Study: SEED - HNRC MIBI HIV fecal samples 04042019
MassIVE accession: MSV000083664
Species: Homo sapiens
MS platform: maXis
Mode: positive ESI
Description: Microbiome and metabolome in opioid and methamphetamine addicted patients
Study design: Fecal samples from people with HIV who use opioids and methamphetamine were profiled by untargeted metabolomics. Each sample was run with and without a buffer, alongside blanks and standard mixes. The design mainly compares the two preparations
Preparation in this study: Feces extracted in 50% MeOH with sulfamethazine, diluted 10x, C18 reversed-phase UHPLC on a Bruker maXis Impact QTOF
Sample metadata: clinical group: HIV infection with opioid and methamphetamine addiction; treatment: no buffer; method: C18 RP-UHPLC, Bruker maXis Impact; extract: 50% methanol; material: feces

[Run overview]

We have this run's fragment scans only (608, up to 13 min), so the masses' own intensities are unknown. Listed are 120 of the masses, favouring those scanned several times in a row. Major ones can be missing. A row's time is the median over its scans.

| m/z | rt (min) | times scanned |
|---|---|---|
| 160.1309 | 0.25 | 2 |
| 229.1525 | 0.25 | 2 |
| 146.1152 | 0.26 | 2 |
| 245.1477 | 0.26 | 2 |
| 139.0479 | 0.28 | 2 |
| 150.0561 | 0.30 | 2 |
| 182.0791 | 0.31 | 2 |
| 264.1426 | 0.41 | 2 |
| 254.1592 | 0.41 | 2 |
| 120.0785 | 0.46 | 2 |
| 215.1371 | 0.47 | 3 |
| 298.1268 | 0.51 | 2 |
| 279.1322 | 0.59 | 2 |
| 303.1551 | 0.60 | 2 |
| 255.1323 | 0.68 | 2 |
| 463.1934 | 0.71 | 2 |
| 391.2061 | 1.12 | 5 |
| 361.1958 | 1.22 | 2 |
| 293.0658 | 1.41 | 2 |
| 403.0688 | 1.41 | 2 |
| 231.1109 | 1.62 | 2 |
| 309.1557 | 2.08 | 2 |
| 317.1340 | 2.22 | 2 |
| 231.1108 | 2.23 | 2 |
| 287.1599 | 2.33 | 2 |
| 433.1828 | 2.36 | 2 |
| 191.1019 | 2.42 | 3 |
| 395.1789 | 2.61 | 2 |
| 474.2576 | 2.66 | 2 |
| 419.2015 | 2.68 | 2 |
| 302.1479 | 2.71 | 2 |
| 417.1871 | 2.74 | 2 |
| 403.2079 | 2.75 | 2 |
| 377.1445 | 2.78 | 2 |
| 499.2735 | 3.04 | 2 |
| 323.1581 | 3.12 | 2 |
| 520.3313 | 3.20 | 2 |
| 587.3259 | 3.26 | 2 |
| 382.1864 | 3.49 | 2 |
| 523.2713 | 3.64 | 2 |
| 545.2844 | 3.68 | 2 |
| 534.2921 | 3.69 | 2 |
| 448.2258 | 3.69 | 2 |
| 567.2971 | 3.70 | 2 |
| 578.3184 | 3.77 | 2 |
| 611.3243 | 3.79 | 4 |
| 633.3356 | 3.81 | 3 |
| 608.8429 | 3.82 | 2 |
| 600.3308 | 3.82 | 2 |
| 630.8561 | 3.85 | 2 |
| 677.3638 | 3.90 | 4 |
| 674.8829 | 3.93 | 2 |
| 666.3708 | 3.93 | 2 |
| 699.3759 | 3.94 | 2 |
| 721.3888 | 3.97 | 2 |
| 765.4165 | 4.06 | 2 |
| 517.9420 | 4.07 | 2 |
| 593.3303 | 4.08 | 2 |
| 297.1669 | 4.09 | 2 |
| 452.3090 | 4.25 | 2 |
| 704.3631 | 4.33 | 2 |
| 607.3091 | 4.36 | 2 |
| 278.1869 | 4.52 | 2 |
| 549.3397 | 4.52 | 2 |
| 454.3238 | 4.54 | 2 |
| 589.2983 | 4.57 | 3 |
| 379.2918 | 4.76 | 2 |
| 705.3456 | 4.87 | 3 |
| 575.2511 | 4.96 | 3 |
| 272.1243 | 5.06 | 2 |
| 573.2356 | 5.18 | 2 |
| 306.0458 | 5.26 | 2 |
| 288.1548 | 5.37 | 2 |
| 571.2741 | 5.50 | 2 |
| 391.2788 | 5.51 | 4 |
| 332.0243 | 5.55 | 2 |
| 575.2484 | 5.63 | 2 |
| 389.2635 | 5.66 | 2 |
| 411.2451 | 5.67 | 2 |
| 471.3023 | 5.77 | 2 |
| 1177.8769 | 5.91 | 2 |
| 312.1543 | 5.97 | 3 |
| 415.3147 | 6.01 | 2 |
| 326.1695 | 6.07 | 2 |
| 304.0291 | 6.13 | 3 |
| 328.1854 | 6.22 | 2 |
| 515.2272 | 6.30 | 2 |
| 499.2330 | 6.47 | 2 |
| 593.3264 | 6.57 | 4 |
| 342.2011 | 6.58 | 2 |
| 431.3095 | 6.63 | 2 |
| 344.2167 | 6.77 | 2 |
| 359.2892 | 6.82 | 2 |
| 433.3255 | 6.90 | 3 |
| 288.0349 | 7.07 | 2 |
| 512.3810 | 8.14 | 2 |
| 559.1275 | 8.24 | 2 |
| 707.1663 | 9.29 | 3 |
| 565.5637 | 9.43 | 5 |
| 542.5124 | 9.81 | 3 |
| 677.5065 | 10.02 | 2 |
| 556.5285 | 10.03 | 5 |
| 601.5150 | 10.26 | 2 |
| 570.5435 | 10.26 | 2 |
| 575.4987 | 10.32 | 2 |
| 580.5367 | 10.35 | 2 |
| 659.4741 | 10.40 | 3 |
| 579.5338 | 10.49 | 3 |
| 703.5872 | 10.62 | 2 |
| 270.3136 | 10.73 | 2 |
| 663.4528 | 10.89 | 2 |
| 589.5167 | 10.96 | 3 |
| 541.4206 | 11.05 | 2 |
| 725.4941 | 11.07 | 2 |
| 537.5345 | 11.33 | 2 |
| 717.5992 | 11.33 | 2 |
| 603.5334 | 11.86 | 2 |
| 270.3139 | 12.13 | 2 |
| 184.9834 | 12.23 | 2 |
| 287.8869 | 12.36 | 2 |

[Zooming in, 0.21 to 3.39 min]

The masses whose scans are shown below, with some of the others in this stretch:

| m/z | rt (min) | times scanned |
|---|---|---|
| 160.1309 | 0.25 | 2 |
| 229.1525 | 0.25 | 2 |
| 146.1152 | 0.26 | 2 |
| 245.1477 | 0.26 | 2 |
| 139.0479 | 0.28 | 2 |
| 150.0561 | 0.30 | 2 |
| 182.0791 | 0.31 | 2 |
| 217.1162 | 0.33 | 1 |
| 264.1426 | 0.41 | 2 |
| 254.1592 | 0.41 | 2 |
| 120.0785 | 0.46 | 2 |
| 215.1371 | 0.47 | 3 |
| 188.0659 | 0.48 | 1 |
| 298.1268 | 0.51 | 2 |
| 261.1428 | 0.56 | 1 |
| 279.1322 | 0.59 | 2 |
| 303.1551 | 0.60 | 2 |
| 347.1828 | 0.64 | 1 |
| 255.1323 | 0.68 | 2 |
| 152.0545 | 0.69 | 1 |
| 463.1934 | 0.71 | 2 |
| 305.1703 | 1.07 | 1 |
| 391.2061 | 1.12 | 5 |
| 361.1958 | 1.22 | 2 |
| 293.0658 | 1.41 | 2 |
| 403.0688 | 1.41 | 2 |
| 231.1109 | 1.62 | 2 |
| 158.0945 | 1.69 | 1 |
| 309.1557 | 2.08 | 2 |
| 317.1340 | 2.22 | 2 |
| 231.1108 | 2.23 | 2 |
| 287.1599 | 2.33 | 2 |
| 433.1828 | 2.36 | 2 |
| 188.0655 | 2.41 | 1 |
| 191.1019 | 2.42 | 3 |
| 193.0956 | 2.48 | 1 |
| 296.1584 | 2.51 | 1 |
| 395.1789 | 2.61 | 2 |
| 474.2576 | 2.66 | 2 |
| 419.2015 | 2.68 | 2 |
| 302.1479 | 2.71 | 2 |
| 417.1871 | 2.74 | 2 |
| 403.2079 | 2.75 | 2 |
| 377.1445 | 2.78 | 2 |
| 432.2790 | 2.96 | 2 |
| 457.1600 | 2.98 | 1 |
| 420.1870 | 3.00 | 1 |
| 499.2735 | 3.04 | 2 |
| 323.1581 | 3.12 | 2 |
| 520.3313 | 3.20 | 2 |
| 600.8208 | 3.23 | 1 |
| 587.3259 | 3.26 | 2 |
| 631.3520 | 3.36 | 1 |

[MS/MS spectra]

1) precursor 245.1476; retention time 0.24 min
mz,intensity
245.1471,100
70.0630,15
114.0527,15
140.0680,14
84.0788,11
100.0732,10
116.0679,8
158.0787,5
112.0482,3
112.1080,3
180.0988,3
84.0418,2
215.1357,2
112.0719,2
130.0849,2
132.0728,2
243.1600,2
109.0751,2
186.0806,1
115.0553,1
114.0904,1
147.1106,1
The ion is C11H21N2O4+. A better scan would help confirm this.

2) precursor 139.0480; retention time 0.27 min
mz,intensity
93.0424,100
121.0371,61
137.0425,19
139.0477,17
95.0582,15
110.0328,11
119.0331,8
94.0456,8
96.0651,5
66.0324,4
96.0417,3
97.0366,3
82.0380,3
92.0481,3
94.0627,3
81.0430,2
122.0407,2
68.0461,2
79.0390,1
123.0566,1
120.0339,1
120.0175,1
Best ion formula, uncertain: C6H7N2O2+. A better scan would help confirm this.

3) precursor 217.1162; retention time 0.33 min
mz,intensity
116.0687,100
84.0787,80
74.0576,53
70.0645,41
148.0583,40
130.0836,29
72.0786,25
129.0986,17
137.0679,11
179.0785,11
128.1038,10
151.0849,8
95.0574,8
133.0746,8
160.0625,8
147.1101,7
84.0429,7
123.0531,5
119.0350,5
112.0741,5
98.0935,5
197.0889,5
Likely formula C9H16N2O4 ([M+H]+, ion C9H17N2O4+).

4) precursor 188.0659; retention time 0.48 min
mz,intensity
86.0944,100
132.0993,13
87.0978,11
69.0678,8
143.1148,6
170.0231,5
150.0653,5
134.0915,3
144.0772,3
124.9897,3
The ion is C9H11NNaO2+. Another ion of the same compound would help confirm this. Much of the strong signal is not assigned to this ion.

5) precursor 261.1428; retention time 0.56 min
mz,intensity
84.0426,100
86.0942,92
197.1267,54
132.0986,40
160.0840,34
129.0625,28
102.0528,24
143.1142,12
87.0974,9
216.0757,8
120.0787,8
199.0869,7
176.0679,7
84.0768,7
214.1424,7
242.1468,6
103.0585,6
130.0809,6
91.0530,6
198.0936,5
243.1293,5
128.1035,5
Best ion formula, uncertain: C11H21N2O5+. A better scan would help confirm this.

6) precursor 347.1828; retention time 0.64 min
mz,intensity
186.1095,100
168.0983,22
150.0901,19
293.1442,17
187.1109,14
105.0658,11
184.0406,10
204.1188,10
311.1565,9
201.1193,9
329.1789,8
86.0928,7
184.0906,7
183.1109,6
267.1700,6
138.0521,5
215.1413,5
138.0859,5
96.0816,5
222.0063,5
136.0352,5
Best ion formula, uncertain: C20H27O5+. The call may need more than this one scan. Much of the strong signal is not assigned to this ion.

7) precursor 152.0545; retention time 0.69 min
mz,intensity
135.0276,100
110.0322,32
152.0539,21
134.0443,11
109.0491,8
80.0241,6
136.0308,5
Best ion formula, uncertain: C5H6N5O+. A better scan would help confirm this.

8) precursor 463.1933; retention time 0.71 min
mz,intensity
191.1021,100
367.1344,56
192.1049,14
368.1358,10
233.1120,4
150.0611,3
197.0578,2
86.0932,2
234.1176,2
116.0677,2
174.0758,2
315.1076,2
Tentatively O=C(O)C1OC(Nc2nc(NC3CC3)c3ncn(C4C=CC(CO)C4)c3n2)C(O)C(O)C1O or a related isomer (C20H26N6O7, [M+H]+).
Peak assignments: m/z 367.1344 C14H19N6O6+ (C6H8O lost)
Structure candidates for C20H26N6O7 [M+H]+, most likely first: O=C(O)C1OC(Nc2nc(NC3CC3)c3ncn(C4C=CC(CO)C4)c3n2)C(O)C(O)C1O: 0.41; abacavir 5'-glucuronide, Nc1nc(NC2CC2)c2ncn(C3C=CC(COC4OC(C(=O)O)C(O)C(O)C4O)C3)c2n1: 0.24; none of these: 0.35

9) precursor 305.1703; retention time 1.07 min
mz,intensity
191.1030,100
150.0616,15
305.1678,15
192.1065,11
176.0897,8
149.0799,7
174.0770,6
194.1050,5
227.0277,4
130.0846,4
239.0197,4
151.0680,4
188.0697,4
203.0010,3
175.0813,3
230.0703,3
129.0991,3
Best ion formula, uncertain: C14H21N6O2+.
Peak assignments: m/z 191.1030 C8H11N6+ (C6H10O2 lost); m/z 174.0770 C8H8N5+ (C6H13NO2 lost)
Structure candidates for C14H20N6O2 [M+H]+, most likely first: Nc1nc(NC2CC2)c2ncn(C3CC(O)C(CO)C3)c2n1: 0.10; Nc1nc(NC2CC2)c2ncn(C3CC(CO)CC3O)c2n1: 0.04; none of these: 0.86

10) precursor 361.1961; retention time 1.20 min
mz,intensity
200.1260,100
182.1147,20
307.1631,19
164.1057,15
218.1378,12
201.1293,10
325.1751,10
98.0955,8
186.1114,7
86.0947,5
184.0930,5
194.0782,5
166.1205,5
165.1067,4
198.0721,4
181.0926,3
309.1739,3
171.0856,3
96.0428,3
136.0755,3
Best ion formula, uncertain: C16H29N2O7+. A better scan would help confirm this.

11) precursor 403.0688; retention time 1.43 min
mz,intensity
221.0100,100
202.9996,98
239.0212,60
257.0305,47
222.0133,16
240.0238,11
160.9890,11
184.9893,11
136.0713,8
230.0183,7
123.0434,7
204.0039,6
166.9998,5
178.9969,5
Candidate ion formulas, none certain: C17H15N4O6S+, score 0.08. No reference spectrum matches.

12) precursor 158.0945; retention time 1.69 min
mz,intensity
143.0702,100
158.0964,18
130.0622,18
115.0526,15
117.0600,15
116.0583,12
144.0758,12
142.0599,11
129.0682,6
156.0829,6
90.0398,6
The ion is C11H12N+. A better scan would help confirm this. Much of the strong signal is not assigned to this ion.

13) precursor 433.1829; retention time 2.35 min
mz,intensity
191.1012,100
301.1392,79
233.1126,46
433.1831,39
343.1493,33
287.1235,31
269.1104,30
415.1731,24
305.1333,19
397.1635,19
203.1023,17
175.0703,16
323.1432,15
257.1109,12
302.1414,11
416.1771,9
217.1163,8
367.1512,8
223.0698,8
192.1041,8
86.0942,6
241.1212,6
Neutral losses: H2O to 415.1731, 2 H2O to 397.1635. Formula: undetermined. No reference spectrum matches.

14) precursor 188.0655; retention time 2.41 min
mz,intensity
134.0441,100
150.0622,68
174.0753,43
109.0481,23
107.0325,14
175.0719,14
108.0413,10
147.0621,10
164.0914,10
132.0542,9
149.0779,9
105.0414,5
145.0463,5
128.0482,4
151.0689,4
Small ions: 109.0481 C3H9O4+, 107.0325 C3H7O4+. Formula: undetermined. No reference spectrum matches.

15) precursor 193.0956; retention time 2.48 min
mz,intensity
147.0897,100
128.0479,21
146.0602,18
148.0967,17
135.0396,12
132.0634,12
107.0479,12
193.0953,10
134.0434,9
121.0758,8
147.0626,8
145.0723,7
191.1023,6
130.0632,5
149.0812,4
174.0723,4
Best ion formula, uncertain: C10H13N2O2+. The call may need more than this one scan.

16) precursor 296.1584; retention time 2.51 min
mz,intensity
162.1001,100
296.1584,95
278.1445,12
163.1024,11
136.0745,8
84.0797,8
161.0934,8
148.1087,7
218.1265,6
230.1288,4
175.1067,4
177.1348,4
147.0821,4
Likely formula C14H21N3O4 ([M+H]+, ion C14H22N3O4+).
Peak assignments: m/z 296.1584 C14H22N3O4+ precursor; m/z 230.1288 C13H16N3O+; m/z 175.1067 C7H15N2O3+ (C7H7NO lost); m/z 148.1087 C5H14N3O2+ (C9H8O2 lost); m/z 136.0745 C8H10NO+ (C6H12N2O3 lost); m/z 84.0797 C5H10N+
Structure candidates for C14H21N3O4 [M+H]+, most likely first: Cc1cc2nc(N)n(CC(O)C(O)C(O)CO)c2cc1C (in silico): 0.19; none of these: 0.81

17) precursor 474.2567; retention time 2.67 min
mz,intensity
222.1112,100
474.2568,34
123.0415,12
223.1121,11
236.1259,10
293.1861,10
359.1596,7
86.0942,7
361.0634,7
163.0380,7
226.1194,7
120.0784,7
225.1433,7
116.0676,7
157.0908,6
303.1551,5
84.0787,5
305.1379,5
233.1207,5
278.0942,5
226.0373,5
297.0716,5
Best ion formula, uncertain: C25H36N3O6+.
Peak assignments: m/z 474.2568 C25H36N3O6+ precursor; m/z 359.1596 C19H23N2O5+ (C6H13NO lost); m/z 305.1379 C17H21O5+ (C8H15N3O lost); m/z 303.1551 C13H23N2O6+ (C12H13N lost); m/z 293.1861 C16H25N2O3+ (C9H11NO3 lost); m/z 226.1194 C10H16N3O3+; m/z 225.1433 C8H21N2O5+; m/z 222.1112 C12H16NO3+; m/z 163.0380 C9H7O3+

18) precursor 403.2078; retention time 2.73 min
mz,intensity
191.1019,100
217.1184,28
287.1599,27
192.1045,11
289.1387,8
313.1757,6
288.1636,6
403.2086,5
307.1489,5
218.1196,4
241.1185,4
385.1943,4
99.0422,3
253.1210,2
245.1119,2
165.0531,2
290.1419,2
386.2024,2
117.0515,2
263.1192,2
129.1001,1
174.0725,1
Likely formula C19H26N6O4 ([M+H]+, ion C19H27N6O4+).
Peak assignments: m/z 403.2086 C19H27N6O4+ precursor; m/z 313.1757 C16H21N6O+ (C3H6O3 lost); m/z 307.1489 C13H19N6O3+ (C6H8O lost); m/z 289.1387 C13H17N6O2+ (C6H10O2 lost); m/z 287.1599 C14H19N6O+ (C5H8O3 lost); m/z 191.1019 C7H15N2O4+

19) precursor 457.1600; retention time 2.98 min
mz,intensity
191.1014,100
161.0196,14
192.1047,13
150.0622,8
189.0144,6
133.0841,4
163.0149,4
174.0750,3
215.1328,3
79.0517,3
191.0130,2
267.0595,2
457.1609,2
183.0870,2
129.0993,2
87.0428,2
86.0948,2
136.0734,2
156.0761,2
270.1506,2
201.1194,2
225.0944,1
Formula: undetermined. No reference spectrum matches.

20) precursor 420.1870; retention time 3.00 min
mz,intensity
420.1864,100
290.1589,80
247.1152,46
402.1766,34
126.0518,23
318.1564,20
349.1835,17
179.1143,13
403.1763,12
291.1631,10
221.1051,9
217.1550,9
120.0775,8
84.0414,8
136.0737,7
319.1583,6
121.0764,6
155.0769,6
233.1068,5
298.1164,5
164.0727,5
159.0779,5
Best ion formula, uncertain: C19H26N5O6+.
Peak assignments: m/z 420.1864 C19H26N5O6+ precursor; m/z 402.1766 C19H24N5O5+ (H2O lost); m/z 318.1564 C15H20N5O3+ (C4H6O3 lost); m/z 233.1068 C16H13N2+; m/z 217.1550 C10H21N2O3+; m/z 179.1143 C5H15N4O3+; m/z 121.0764 C7H9N2+; m/z 120.0775 C3H10N3O2+
Structure candidates for C19H25N5O6 [M+H]+, most likely first: COc1cc2nc(N3CCN(C(=O)C(=O)C(O)CCO)CC3)nc(N)c2cc1OC (in silico): 0.06; COc1cc2nc(N3CCN(C(=O)C(O)CCC(=O)O)CC3)nc(N)c2cc1OC: 0.06; COc1cc2nc(N3CCN(C(=O)C(=O)CC(O)CO)CC3)nc(N)c2cc1OC (in silico): 0.04; none of these: 0.84

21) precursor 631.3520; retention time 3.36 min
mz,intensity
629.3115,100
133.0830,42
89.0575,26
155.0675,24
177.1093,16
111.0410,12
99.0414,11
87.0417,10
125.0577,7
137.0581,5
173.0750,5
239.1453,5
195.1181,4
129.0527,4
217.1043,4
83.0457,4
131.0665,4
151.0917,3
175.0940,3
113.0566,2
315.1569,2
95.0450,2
Best ion formula, uncertain: C28H55O15+. A better scan would help confirm this. Much of the strong signal is not assigned to this ion.

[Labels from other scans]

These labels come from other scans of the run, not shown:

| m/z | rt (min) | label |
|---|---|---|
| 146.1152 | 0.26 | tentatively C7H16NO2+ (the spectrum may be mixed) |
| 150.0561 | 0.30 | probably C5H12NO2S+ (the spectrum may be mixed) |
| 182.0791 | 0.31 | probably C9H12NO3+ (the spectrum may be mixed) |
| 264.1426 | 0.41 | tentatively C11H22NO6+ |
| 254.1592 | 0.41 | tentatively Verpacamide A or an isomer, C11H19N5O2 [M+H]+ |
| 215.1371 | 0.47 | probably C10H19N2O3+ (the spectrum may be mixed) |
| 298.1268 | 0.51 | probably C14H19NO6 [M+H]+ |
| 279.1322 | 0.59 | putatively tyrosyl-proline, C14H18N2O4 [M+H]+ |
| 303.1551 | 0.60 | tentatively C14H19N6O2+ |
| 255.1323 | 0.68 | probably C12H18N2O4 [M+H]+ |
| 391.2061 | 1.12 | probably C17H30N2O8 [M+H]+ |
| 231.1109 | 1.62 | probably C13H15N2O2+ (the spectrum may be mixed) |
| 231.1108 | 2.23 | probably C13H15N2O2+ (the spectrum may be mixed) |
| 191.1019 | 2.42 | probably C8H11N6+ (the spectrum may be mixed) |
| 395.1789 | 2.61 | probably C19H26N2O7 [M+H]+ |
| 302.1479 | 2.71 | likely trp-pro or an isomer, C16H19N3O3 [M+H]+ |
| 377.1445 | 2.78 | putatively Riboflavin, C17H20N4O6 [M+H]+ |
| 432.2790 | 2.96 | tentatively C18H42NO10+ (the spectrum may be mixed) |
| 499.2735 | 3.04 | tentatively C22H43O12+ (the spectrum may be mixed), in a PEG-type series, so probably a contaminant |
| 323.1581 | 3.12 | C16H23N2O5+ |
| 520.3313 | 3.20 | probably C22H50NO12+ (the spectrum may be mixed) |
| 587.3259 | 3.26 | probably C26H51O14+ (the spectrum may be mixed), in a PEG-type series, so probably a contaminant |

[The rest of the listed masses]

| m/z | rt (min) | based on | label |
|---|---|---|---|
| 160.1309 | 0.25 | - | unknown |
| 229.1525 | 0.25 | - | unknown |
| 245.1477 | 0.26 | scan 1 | probably C11H21N2O4+ |
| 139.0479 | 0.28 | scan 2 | tentatively C6H7N2O2+ |
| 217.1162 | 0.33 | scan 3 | probably C9H16N2O4 [M+H]+ |
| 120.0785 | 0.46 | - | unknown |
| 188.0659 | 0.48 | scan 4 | probably C9H11NNaO2+ (the spectrum may be mixed) |
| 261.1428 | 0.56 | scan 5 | tentatively C11H21N2O5+ |
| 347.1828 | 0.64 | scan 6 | tentatively C20H27O5+ (the spectrum may be mixed) |
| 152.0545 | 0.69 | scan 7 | tentatively C5H6N5O+ |
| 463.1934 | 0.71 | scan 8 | tentatively O=C(O)C1OC(Nc2nc(NC3CC3)c3ncn(C4C=CC(CO)C4)c3n2)C(O)C(O)C1O or an isomer, C20H26N6O7 [M+H]+ |
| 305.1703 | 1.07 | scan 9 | tentatively C14H21N6O2+ |
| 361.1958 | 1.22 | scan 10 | tentatively C16H29N2O7+ |
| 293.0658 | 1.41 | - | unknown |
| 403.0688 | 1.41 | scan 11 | unknown |
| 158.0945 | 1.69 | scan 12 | probably C11H12N+ (the spectrum may be mixed) |
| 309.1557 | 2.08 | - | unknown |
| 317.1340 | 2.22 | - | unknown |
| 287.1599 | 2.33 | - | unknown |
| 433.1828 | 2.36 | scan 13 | unknown |
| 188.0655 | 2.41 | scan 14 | unknown |
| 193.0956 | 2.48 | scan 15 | tentatively C10H13N2O2+ |
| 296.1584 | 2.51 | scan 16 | probably C14H21N3O4 [M+H]+ |
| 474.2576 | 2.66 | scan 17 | tentatively C25H36N3O6+ |
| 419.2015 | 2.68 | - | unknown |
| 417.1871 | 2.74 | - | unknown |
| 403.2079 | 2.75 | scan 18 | probably C19H26N6O4 [M+H]+ |
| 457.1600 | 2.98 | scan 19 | unknown |
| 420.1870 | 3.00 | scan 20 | tentatively C19H26N5O6+ |
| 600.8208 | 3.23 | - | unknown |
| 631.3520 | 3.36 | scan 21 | tentatively C28H55O15+ (the spectrum may be mixed), in a PEG-type series, so probably a contaminant |